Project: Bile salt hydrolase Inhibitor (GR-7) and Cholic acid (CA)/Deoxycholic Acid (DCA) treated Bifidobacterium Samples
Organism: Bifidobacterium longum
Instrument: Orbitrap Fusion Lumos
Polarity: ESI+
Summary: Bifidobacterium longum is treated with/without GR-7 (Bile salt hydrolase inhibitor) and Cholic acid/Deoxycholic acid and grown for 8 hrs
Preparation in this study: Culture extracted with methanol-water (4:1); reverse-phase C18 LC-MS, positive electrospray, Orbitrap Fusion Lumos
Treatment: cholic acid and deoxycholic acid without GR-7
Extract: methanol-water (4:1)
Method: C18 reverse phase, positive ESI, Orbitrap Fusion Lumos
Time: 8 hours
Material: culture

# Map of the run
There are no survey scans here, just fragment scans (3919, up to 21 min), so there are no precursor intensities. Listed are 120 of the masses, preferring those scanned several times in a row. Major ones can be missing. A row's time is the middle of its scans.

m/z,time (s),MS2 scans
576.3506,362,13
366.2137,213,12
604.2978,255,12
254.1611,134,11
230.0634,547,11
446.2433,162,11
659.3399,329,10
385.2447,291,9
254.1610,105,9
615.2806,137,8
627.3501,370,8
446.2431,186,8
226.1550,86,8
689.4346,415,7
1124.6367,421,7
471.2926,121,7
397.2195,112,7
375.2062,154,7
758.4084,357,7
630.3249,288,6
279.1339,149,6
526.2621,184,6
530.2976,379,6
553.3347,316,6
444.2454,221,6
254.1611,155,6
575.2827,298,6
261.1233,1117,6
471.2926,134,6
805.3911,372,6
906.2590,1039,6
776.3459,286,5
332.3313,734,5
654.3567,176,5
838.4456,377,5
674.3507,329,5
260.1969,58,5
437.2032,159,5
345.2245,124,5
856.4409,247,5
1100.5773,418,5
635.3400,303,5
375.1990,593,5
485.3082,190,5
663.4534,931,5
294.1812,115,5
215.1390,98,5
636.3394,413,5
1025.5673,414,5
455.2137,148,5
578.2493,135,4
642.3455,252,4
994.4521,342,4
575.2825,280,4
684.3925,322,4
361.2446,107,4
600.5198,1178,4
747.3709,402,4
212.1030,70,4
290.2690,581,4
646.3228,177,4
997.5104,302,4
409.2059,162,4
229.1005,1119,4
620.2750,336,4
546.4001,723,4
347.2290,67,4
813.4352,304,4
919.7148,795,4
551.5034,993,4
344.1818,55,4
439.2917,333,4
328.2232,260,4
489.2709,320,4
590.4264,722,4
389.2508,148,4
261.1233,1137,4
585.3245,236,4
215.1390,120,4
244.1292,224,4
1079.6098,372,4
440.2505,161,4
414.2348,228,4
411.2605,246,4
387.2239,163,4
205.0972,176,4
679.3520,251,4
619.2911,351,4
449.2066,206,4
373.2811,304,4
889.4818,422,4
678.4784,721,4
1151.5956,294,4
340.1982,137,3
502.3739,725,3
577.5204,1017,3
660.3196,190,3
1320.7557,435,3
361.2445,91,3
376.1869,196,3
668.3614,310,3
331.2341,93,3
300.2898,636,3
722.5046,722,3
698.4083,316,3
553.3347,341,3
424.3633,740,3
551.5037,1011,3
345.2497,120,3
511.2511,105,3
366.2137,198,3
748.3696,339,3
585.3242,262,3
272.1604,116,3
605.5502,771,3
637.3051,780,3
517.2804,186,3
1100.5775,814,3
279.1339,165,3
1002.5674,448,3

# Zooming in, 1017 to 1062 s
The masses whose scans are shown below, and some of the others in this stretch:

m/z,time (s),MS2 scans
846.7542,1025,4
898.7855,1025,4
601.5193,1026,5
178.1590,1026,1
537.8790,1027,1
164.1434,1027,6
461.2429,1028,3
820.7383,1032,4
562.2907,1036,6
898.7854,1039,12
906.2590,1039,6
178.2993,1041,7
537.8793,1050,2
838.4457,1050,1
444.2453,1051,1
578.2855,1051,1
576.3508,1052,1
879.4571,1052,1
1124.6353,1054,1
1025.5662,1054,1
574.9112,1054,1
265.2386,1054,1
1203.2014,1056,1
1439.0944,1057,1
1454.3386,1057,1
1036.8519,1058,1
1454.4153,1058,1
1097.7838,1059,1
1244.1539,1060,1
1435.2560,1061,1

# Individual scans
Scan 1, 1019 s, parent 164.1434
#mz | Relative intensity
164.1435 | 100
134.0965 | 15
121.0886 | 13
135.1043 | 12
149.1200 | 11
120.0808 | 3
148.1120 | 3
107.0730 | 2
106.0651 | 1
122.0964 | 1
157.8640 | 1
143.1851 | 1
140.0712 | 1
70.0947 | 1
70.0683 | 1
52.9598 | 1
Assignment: Ion C11H18N+, likely [M+H]+ of C11H17N; structure open. Likely class: Pyridines and derivatives.
Annotated peaks:
164.1435: C11H18N+ (precursor)
149.1200: C10H15N+•
148.1120: C10H14N+ loss of CH4
135.1043: C9H13N+•
134.0965: C9H12N+ loss of C2H6
122.0964: C8H12N+ loss of C3H6
121.0886: C8H11N+•
120.0808: C8H10N+ loss of C3H8
107.0730: C7H9N+•
106.0651: C7H8N+ loss of C4H10

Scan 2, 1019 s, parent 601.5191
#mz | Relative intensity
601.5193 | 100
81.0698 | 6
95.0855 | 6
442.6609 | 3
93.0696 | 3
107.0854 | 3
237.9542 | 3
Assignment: Tentative composition C39H69O4+.
Annotated peaks:
601.5193: C39H69O4+ (precursor)
107.0854: C8H11+
95.0855: C7H11+
93.0696: C7H9+
81.0698: C6H9+

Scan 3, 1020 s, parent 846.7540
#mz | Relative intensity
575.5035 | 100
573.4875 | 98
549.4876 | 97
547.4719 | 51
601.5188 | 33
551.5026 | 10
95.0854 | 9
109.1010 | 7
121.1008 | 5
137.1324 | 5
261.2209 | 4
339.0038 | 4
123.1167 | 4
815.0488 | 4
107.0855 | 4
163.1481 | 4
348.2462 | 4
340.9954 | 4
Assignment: Lipid: TG 50:3 (C53H96O6, [M+NH4]+).
Annotated peaks:
601.5188: C39H69O4+
575.5035: C37H67O4+
573.4875: C37H65O4+
551.5026: C35H67O4+
549.4876: C35H65O4+
547.4719: C35H63O4+
261.2209: C18H29O+
163.1481: C12H19+
137.1324: C10H17+
123.1167: C9H15+
121.1008: C9H13+
109.1010: C8H13+
107.0855: C8H11+
95.0854: C7H11+

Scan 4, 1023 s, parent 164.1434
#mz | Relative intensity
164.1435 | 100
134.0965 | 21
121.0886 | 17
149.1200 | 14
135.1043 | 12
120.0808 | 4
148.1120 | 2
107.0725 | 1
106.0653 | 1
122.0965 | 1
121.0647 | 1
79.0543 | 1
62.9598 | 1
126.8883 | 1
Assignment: Ion C11H18N+, likely [M+H]+ of C11H17N; structure open. Likely class: Pyridines and derivatives.
Annotated peaks:
164.1435: C11H18N+ (precursor)
149.1200: C10H15N+•
148.1120: C10H14N+ loss of CH4
135.1043: C9H13N+•
134.0965: C9H12N+ loss of C2H6
122.0965: C8H12N+ loss of C3H6
121.0886: C8H11N+•
120.0808: C8H10N+ loss of C3H8
106.0653: C7H8N+ loss of C4H10
79.0543: C6H7+ loss of C5H11N

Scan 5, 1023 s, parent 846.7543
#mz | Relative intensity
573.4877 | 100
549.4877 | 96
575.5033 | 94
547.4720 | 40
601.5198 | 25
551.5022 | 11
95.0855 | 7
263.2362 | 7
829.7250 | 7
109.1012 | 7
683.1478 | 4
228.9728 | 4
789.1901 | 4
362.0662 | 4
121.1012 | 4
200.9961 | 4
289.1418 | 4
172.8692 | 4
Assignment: [M+NH4]+ of TG 50:3, C53H96O6 (rule-based lipid annotation). Sum composition; the individual chains are not resolved.
Annotated peaks:
829.7250: C53H97O6+ loss of NH3
601.5198: C39H69O4+
575.5033: C37H67O4+
573.4877: C37H65O4+
551.5022: C35H67O4+
549.4877: C35H65O4+
547.4720: C35H63O4+
263.2362: C18H31O+
121.1012: C9H13+
109.1012: C8H13+
95.0855: C7H11+

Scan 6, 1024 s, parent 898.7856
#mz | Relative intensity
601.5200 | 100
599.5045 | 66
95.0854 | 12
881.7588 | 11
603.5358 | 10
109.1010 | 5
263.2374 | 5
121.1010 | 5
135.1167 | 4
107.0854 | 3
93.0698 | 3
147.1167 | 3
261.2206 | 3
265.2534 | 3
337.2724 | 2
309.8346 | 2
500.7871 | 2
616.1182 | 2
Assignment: Lipid: TG 54:5 (C57H100O6, [M+NH4]+).
Annotated peaks:
881.7588: C57H101O6+ loss of NH3
603.5358: C39H71O4+
601.5200: C39H69O4+
599.5045: C39H67O4+
263.2374: C18H31O+
135.1167: C10H15+
121.1010: C9H13+
109.1010: C8H13+
95.0854: C7H11+

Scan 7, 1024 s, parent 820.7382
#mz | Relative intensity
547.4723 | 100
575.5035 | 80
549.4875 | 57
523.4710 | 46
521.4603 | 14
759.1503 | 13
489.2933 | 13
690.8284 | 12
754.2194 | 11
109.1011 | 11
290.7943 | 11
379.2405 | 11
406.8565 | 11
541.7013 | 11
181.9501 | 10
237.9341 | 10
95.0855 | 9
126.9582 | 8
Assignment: Level 3: TG 48:2 | C51H94O6 | [M+NH4]+.
Annotated peaks:
575.5035: C37H67O4+
549.4875: C35H65O4+
547.4723: C35H63O4+
523.4710: C33H63O4+
109.1011: C8H13+
95.0855: C7H11+

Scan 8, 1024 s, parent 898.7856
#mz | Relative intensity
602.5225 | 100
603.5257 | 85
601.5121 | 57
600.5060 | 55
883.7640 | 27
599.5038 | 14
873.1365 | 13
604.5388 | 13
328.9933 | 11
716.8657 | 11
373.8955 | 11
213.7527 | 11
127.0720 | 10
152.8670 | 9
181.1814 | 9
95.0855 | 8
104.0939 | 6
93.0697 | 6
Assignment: The ion is C57H104NO6+.

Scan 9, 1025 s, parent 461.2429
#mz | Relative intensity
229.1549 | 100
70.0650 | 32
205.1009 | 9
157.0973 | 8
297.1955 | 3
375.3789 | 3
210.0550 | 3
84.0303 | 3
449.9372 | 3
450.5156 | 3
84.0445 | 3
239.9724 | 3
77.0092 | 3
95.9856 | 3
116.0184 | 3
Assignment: Ion C20H37N4O6S+, likely [M+H]+ of C20H36N4O6S; structure open. Likely class: Carboxylic acids and derivatives.
Annotated peaks:
229.1549: C11H21N2O3+
157.0973: C7H13N2O2+
70.0650: C4H8N+
Chance of each structure for C20H36N4O6S [M+H]+:
CSCCC(NC(=O)C(N)C(C)O)C(=O)N1CCCC1C(=O)NC(CC(C)C)C(=O)O (in silico) 0.06
CCC(C)C(NC(=O)C1CCCN1C(=O)C(CCSC)NC(=O)C(N)C(C)O)C(=O)O (in silico) 0.05
something else 0.89

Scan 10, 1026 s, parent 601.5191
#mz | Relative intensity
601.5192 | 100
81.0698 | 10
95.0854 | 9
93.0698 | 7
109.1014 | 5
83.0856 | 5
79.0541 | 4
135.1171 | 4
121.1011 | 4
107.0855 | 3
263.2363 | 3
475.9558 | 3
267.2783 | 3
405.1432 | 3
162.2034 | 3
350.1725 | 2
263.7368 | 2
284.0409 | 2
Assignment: The ion is C39H69O4+. This scan alone may not settle the call.
Annotated peaks:
601.5192: C39H69O4+ (precursor)
263.2363: C18H31O+
135.1171: C10H15+
121.1011: C9H13+
109.1014: C8H13+
107.0855: C8H11+
95.0854: C7H11+
93.0698: C7H9+
83.0856: C6H11+
81.0698: C6H9+
79.0541: C6H7+

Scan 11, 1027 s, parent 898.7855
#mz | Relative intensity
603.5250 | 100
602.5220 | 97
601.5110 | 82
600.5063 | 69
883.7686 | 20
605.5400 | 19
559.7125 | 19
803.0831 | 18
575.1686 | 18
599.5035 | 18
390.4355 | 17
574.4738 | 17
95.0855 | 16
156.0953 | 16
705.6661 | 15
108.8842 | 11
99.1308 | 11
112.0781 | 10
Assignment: The ion is C57H104NO6+.

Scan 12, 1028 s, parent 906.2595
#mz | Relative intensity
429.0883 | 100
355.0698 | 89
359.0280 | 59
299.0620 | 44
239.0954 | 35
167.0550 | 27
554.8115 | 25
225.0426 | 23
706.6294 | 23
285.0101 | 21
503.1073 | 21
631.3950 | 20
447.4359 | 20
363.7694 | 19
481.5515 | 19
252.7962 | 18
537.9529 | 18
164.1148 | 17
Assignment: Reads as siloxane background ion. This scan alone may not settle the call.

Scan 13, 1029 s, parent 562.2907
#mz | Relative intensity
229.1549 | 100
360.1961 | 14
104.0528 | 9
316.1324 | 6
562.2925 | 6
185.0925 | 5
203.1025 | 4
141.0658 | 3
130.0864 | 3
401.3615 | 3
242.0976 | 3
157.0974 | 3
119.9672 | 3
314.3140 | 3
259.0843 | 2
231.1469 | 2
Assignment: Ion C24H44N5O8S+, likely [M+H]+ of C24H43N5O8S; structure open.
Annotated peaks:
562.2925: C24H44N5O8S+ (precursor)
316.1324: C13H22N3O4S+
229.1549: C11H21N2O3+
203.1025: C8H15N2O4+
185.0925: C8H13N2O3+
104.0528: C4H10NS+

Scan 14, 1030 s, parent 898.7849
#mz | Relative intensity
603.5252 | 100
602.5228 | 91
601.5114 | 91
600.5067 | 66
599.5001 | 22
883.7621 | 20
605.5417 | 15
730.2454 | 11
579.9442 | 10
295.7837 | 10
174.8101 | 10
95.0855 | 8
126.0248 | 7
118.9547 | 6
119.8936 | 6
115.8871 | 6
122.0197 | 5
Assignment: The ion is C57H104NO6+.

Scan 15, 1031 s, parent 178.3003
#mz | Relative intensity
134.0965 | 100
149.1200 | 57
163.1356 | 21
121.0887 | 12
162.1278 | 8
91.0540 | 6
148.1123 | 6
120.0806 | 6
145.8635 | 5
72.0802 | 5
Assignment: No formula scored well. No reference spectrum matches.

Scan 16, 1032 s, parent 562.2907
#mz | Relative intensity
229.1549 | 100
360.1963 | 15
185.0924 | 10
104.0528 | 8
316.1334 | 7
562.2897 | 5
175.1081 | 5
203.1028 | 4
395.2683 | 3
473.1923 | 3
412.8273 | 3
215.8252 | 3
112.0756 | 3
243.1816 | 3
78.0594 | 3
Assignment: Ion C24H44N5O8S+, likely [M+H]+ of C24H43N5O8S; structure open.
Annotated peaks:
562.2897: C24H44N5O8S+ (precursor)
229.1549: C11H21N2O3+
185.0924: C8H13N2O3+
175.1081: C7H15N2O3+
104.0528: C4H10NS+

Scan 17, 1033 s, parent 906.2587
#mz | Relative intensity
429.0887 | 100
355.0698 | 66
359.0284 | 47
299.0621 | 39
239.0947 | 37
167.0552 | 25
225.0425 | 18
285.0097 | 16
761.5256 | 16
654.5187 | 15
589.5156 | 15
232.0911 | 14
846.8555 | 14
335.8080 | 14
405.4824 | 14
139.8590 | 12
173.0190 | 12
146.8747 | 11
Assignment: Reads as siloxane background ion. This scan alone may not settle the call.

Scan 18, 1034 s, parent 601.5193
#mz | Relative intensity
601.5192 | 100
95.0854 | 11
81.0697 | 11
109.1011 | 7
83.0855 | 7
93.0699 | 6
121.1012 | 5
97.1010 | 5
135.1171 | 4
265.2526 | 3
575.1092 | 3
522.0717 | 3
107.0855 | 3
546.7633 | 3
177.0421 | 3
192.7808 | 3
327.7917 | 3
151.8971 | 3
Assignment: Ion C39H69O4+, likely [M+H-H2O]+ of C39H70O5; structure open.
Annotated peaks:
601.5192: C39H69O4+ (precursor)
265.2526: C18H33O+
135.1171: C10H15+
121.1012: C9H13+
109.1011: C8H13+
107.0855: C8H11+
97.1010: C7H13+
95.0854: C7H11+
93.0699: C7H9+
83.0855: C6H11+
81.0697: C6H9+

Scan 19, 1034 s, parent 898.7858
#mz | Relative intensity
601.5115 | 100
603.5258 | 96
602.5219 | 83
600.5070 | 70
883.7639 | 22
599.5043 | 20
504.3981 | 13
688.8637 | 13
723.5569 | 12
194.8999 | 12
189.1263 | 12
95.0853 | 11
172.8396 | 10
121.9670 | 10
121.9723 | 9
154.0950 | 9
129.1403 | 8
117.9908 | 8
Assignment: The ion is C57H104NO6+.

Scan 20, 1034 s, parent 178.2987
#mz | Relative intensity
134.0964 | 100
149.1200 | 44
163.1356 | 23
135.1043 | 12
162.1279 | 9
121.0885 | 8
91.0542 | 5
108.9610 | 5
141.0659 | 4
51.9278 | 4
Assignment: No formula scored well. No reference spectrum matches.

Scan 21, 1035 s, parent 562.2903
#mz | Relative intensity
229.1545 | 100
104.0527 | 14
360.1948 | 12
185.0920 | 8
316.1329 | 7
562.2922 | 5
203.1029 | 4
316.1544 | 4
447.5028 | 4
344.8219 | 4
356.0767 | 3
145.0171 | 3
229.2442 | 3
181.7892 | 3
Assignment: Ion C24H44N5O8S+, likely [M+H]+ of C24H43N5O8S; structure open.
Annotated peaks:
562.2922: C24H44N5O8S+ (precursor)
360.1948: C16H30N3O4S+
316.1329: C13H22N3O4S+
229.1545: C11H21N2O3+
203.1029: C8H15N2O4+
185.0920: C8H13N2O3+
104.0527: C4H10NS+

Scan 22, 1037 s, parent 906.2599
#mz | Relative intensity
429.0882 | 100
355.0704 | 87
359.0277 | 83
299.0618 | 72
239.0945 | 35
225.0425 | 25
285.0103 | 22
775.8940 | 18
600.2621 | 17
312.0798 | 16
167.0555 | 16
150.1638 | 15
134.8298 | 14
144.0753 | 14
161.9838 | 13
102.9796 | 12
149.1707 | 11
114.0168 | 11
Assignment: Reads as siloxane background ion.

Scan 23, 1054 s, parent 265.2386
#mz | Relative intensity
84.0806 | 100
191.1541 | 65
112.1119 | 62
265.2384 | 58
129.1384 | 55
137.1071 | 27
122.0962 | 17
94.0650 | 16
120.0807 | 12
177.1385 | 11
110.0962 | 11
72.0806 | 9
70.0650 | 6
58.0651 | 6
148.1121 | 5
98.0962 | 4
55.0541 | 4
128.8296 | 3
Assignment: Ion C15H29N4+, likely [M+H]+ of C15H28N4; structure open.
Annotated peaks:
265.2384: C15H29N4+ (precursor)
191.1541: C12H19N2+ loss of C3H10N2
177.1385: C11H17N2+ loss of C4H12N2
148.1121: C10H14N+
137.1071: C8H13N2+
129.1384: C7H17N2+
122.0962: C8H12N+
120.0807: C8H10N+
112.1119: C7H14N+
110.0962: C7H12N+
98.0962: C6H12N+
94.0650: C6H8N+
84.0806: C5H10N+
72.0806: C4H10N+
70.0650: C4H8N+
58.0651: C3H8N+
Chance of each structure for C15H28N4 [M+H]+:
NCCCNCCCCNCCCc1cccnc1 (in silico) 0.17
something else 0.83

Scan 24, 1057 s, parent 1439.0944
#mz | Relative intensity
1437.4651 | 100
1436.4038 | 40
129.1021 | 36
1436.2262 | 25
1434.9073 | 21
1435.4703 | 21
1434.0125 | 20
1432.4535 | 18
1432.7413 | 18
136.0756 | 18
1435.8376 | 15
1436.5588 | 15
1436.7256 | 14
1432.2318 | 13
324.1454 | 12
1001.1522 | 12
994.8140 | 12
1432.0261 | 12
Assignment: Fragments with one fitting formula: 136.0756 C8H10NO+, 129.1021 C6H13N2O+. Often a marker: 136.0756 (tyrosine immonium); isomers are possible. No formula scored well. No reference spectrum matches.

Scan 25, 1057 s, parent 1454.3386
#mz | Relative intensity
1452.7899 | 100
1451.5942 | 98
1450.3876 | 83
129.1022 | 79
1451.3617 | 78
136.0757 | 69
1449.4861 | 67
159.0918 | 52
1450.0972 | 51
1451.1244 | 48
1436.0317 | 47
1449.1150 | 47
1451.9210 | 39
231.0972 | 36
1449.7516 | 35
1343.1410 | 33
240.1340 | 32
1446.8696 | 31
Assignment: Fragments with one fitting formula: 159.0918 C10H11N2+, 136.0757 C8H10NO+, 129.1022 C6H13N2O+. Often a marker: 159.0918 (tryptophan immonium), 136.0757 (tyrosine immonium); isomers are possible. No formula scored well. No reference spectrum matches.

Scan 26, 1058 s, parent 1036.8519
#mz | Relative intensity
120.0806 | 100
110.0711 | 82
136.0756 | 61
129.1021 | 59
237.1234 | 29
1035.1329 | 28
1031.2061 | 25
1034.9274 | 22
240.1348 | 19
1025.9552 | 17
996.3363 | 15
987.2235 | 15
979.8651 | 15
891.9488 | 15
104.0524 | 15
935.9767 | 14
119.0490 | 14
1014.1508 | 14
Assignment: Fragments with one fitting formula: 136.0756 C8H10NO+, 129.1021 C6H13N2O+, 120.0806 C8H10N+, 110.0711 C5H8N3+. Often a marker: 136.0756 (tyrosine immonium), 120.0806 (phenylalanine immonium), 110.0711 (histidine immonium); isomers are possible. No formula scored well. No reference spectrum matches.

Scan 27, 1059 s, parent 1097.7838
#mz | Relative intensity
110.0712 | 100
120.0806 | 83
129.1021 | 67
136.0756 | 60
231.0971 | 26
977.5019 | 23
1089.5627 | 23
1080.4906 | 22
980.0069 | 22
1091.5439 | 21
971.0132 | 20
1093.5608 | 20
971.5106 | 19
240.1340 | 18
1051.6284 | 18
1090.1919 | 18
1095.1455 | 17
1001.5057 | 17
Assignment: Fragments with one fitting formula: 136.0756 C8H10NO+, 129.1021 C6H13N2O+, 120.0806 C8H10N+, 110.0712 C5H8N3+. Often a marker: 136.0756 (tyrosine immonium), 120.0806 (phenylalanine immonium), 110.0712 (histidine immonium); isomers are possible. No formula scored well. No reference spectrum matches.

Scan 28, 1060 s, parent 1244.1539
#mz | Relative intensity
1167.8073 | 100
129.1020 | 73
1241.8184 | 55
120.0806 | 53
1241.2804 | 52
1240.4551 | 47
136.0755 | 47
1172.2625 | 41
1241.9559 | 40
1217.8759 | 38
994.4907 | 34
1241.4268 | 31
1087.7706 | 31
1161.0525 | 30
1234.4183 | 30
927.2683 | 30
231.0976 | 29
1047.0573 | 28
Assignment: Fragments with one fitting formula: 136.0755 C8H10NO+, 129.1020 C6H13N2O+, 120.0806 C8H10N+. Often a marker: 136.0755 (tyrosine immonium), 120.0806 (phenylalanine immonium); isomers are possible. No formula scored well. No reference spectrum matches.

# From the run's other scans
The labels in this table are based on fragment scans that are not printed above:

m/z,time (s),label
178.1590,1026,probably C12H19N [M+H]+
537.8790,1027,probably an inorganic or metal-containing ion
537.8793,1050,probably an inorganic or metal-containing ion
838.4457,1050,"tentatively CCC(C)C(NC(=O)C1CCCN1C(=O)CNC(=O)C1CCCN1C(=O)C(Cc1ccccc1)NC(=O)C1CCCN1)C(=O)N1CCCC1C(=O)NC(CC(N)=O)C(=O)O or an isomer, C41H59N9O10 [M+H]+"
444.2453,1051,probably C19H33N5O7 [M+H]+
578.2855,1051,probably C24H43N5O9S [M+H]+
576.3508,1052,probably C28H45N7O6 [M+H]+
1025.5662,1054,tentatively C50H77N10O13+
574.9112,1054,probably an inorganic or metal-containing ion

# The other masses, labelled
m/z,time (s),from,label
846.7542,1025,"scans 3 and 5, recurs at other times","TG 50:3, C53H96O6 [M+NH4]+ (perhaps background, or a peak's tail)"
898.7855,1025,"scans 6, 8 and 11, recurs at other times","TG 54:5, C57H100O6 [M+NH4]+ (perhaps background, or a peak's tail)"
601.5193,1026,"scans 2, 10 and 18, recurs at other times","probably C39H70O5 [M+H-H2O]+ (perhaps background, or a peak's tail)"
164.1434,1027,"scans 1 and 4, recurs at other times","probably C11H17N [M+H]+ (perhaps background, or a peak's tail)"
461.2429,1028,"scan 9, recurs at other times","probably C20H36N4O6S [M+H]+ (perhaps background, or a peak's tail)"
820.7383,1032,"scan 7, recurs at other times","TG 48:2, C51H94O6 [M+NH4]+ (perhaps background, or a peak's tail)"
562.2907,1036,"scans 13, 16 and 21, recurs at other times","probably C24H43N5O8S [M+H]+ (perhaps background, or a peak's tail)"
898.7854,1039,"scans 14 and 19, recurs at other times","probably C57H104NO6+ (perhaps background, or a peak's tail)"
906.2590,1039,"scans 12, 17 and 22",probably a siloxane background ion
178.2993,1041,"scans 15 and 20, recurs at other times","unassigned (perhaps background, or a peak's tail)"
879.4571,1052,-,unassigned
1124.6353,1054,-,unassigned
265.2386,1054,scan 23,probably C15H28N4 [M+H]+
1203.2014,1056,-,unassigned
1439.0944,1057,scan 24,unassigned
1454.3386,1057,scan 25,unassigned
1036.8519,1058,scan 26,unassigned
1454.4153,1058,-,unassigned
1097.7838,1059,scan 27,unassigned
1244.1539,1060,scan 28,unassigned
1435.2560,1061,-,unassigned